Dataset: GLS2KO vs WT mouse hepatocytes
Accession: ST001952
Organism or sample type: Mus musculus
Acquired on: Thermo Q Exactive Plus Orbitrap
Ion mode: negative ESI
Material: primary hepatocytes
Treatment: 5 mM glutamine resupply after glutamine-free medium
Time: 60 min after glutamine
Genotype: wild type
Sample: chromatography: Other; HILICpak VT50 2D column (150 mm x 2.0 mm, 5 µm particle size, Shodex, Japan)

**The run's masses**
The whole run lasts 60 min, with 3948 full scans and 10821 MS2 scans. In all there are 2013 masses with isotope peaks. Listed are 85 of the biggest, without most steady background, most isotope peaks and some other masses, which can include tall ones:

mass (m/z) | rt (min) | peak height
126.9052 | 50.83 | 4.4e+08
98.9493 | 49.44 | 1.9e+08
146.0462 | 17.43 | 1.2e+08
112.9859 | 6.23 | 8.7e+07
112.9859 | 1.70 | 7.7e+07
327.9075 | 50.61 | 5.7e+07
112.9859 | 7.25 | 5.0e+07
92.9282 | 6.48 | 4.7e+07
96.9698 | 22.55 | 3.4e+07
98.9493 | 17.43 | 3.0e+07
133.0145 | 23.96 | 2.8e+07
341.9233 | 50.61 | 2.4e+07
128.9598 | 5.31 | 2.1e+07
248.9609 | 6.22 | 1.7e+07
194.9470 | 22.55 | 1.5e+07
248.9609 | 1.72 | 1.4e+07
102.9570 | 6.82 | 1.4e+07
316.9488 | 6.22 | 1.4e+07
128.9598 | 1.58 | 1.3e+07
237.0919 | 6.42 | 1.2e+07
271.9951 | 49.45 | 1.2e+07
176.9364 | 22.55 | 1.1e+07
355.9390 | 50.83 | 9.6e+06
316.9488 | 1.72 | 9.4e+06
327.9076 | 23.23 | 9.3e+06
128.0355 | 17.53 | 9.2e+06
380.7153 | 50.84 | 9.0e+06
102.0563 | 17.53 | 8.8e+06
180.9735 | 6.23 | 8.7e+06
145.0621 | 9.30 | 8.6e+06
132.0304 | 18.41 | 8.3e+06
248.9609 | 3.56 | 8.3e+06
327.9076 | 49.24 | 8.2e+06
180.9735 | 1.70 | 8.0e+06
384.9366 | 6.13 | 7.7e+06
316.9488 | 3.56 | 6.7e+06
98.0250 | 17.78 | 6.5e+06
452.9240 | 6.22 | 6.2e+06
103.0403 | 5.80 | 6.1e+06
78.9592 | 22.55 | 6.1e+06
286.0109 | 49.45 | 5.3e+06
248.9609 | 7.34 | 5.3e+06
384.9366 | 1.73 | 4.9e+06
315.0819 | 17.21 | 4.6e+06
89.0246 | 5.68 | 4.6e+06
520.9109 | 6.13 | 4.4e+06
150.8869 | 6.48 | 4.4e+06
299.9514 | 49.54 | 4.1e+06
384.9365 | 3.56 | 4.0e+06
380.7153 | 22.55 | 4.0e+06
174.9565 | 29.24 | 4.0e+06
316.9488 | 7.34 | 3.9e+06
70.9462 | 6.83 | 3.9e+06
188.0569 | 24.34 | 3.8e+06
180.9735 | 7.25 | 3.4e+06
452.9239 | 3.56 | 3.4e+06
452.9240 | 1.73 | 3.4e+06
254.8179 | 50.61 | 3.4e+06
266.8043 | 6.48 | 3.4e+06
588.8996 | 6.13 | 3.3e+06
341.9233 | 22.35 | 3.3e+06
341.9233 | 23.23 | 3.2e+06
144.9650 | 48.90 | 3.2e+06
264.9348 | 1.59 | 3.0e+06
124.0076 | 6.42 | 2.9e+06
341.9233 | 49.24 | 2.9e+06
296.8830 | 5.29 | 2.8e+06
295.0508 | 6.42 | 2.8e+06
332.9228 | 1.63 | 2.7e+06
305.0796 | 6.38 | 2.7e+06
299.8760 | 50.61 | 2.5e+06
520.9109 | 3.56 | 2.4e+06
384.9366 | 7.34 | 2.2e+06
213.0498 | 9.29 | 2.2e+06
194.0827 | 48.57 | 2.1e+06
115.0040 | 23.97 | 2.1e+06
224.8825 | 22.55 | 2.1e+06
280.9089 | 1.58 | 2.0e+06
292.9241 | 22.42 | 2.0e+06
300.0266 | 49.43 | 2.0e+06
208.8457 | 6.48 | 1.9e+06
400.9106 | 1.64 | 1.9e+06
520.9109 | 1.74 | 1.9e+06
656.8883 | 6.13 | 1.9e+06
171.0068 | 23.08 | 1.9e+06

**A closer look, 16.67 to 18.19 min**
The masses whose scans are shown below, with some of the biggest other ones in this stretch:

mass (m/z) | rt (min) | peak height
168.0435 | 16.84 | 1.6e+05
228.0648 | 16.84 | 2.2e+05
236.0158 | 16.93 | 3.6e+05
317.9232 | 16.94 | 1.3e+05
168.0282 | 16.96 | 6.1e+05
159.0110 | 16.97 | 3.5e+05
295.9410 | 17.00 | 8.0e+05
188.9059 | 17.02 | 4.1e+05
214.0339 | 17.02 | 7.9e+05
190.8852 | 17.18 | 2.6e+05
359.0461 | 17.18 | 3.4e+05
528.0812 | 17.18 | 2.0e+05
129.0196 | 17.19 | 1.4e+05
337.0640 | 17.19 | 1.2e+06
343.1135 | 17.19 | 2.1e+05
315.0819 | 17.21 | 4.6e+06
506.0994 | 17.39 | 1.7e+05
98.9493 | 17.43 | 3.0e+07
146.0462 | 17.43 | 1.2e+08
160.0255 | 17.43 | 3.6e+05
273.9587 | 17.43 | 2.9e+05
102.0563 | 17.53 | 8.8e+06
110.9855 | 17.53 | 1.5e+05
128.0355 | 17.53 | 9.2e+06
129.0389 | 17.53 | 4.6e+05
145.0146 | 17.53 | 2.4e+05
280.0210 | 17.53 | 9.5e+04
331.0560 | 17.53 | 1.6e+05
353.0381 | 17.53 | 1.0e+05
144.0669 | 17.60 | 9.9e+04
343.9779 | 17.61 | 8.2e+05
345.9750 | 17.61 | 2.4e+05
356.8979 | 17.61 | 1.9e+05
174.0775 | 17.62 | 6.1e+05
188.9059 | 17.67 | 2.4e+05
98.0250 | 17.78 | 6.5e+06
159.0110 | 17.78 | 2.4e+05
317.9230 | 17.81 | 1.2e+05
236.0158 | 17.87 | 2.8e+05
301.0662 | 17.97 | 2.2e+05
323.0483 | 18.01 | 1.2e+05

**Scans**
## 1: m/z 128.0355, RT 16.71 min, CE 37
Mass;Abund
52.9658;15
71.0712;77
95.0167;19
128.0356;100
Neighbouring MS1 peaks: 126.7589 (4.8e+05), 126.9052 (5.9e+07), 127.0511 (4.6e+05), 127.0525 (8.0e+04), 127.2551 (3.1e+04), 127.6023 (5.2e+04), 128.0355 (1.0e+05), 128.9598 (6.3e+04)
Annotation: The ion is C5H6NO3-. Some main peaks are unassigned, so the spectrum may be mixed.

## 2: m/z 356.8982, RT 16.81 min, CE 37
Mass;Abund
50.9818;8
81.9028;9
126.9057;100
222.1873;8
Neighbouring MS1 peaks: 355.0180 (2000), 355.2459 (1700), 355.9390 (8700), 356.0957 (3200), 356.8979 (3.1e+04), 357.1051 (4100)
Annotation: Reads as inorganic or metal-containing ion.

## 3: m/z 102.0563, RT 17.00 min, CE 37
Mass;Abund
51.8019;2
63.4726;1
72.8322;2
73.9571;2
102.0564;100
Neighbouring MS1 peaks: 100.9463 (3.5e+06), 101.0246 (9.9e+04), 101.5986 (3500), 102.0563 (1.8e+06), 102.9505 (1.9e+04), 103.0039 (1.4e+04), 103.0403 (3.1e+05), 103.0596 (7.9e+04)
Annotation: The ion is C4H8NO2-. May be an in-source fragment.

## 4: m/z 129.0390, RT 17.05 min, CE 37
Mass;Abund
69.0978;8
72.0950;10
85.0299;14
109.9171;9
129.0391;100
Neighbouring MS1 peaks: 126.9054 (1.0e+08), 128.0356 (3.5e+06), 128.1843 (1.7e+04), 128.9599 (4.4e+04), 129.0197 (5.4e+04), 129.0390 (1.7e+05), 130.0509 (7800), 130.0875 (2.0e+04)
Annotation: The ion is C5H6NO3-. The selected precursor is its M+1 isotope peak.

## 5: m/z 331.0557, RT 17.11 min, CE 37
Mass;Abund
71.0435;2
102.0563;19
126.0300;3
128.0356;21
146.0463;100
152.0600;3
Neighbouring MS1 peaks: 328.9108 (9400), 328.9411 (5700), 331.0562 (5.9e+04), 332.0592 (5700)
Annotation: Tentative formulas, best first: C8H16N2O10P-, score 0.62. The first would be C8H17N2O10P as [M-H]-. Under C8H16N2O10P-: assigned ions: 146.0463 C5H8NO4-, 128.0356 C5H6NO3-, 102.0563 C4H8NO2-.

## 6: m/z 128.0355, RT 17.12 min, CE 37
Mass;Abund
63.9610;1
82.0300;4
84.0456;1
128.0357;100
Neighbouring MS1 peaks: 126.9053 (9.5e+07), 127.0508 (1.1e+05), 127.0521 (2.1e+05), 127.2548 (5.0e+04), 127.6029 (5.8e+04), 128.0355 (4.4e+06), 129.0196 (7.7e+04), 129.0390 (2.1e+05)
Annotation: The ion is C5H6NO3-.
Peaks: 82.0300 C4H4NO- (loss of CH2O2); 84.0456 C4H6NO- (loss of CO2); 128.0357 precursor

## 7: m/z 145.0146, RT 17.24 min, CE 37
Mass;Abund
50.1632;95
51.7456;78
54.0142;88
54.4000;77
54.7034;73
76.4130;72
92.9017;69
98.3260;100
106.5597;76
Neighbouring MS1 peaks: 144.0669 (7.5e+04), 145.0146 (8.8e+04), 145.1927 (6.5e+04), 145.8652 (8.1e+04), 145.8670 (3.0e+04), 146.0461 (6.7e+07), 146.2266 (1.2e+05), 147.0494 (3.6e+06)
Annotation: Tentative composition C5H5O5-. A better scan would help confirm this. Some main peaks are unassigned, so the spectrum may be mixed.

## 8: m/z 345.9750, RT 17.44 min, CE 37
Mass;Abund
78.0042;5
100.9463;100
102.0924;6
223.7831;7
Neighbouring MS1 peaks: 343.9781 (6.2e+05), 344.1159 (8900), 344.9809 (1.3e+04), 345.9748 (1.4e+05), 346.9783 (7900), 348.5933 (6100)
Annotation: Reads as inorganic or metal-containing ion.

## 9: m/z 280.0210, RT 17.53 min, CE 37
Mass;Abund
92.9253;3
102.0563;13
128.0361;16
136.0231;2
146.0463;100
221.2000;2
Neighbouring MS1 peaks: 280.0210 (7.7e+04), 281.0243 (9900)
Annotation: Unknown.

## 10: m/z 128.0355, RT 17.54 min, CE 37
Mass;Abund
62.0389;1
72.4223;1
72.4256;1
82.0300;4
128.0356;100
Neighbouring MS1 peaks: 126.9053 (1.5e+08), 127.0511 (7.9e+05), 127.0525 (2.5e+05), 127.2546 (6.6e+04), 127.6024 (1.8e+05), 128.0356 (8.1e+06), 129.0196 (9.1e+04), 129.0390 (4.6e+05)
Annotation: The ion is C5H6NO3-. A better scan would help confirm this.
Peaks: 82.0300 C4H4NO- (loss of CH2O2); 128.0356 precursor

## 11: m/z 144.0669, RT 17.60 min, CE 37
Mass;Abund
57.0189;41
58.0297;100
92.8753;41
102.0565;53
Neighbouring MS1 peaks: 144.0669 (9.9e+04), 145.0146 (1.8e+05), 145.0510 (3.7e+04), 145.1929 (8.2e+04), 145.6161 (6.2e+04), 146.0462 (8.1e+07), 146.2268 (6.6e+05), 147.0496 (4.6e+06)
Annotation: Tentatively 4-acetamidobutanoate, CC(=O)NCCCC(=O)O or a related isomer (C6H11NO3, [M-H]-).
Chance of each structure for C6H11NO3 [M-H]-: 4-acetamidobutanoate, CC(=O)NCCCC(=O)O (48%); 2-acetamidobutanoic acid, CCC(NC(C)=O)C(=O)O (10%); not listed (42%)
Peaks: 58.0297 C2H4NO- (loss of C4H6O2); 102.0565 C4H8NO2- (loss of C2H2O)

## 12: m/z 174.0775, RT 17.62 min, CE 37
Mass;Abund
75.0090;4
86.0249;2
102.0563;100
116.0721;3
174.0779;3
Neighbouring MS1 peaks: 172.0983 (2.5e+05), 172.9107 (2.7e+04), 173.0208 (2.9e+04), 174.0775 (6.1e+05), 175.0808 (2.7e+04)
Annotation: C7H12NO4-; most likely C7H13NO4 as [M-H]-. No structure assigned.
Peaks: 75.0090 C2H3O3- (loss of C5H9NO); 102.0563 C4H8NO2- (loss of C3H4O2); 174.0779 precursor

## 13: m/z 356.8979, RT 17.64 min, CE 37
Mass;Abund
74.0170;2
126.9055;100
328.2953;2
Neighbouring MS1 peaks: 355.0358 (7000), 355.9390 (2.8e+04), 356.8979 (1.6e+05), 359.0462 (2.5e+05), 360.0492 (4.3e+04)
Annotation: Reads as inorganic or metal-containing ion.

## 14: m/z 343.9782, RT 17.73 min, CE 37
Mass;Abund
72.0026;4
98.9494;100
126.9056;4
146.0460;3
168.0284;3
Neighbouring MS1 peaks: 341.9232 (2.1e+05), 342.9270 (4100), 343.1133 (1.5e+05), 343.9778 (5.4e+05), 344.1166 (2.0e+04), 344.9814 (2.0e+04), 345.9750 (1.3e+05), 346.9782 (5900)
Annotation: Reads as inorganic or metal-containing ion.

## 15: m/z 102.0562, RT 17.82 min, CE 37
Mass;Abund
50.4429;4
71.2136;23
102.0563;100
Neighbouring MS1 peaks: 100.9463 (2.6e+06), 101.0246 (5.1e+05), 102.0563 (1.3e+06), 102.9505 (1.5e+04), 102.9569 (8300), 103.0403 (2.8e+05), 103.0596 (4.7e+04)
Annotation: Tentative composition C4H8NO2-. A better scan would help confirm this.

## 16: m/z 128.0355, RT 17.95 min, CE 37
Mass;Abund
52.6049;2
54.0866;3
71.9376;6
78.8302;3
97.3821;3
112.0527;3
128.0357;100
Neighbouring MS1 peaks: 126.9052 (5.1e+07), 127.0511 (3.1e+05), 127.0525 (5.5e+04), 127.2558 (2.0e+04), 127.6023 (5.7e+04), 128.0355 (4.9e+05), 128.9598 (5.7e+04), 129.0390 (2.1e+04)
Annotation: The ion is C5H6NO3-. A better scan would help confirm this.

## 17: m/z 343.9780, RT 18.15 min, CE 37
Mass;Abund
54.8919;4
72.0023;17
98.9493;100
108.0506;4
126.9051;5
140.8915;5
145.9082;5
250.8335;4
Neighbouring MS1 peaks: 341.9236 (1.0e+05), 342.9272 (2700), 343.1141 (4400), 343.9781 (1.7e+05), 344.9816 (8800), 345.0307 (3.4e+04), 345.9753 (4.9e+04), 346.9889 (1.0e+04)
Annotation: Reads as inorganic or metal-containing ion.

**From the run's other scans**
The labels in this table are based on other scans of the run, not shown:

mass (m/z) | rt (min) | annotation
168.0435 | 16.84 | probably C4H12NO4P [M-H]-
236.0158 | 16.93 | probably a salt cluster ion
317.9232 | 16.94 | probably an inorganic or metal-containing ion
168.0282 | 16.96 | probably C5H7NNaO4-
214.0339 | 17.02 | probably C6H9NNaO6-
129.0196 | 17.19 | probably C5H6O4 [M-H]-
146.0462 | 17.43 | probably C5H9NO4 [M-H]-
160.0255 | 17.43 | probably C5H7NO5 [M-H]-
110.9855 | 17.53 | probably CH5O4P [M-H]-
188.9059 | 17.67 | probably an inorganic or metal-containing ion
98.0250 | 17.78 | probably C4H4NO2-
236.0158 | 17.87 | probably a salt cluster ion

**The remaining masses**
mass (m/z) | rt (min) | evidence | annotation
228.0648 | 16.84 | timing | probably [M+CH3COO]- of the molecule that gives 168.0435 (C4H12NO4P)
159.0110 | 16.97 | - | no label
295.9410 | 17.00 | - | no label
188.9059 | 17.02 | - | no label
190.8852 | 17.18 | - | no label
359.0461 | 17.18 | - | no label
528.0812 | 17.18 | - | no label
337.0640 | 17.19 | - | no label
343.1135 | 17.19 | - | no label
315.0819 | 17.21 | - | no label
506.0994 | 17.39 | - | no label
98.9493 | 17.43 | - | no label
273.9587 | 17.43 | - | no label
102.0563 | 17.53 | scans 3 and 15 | probably C4H8NO2-
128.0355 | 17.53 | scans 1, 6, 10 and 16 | probably C5H6NO3- (the spectrum may be mixed)
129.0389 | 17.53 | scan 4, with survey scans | probably an isotope peak of 128.0355
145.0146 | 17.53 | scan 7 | tentatively C5H5O5- (the spectrum may be mixed)
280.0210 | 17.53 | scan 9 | no label
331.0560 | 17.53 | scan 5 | no label
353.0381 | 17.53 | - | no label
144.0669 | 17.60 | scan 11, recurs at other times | tentatively 4-acetamidobutanoate or an isomer, C6H11NO3 [M-H]- (perhaps background, or a peak's tail)
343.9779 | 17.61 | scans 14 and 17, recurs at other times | probably an inorganic or metal-containing ion (perhaps background, or a peak's tail)
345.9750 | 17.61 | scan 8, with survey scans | probably an isotope peak of 343.9779
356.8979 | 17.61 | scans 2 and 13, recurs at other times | probably an inorganic or metal-containing ion (perhaps background, or a peak's tail)
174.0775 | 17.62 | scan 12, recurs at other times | probably C7H13NO4 [M-H]- (perhaps background, or a peak's tail)
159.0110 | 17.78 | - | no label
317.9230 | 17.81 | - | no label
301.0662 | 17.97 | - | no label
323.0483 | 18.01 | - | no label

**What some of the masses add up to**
- At 16.84 min, 2 masses probably come from one molecule, C4H12NO4P: 168.0435 [M-H]- and 228.0648 [M+CH3COO]-.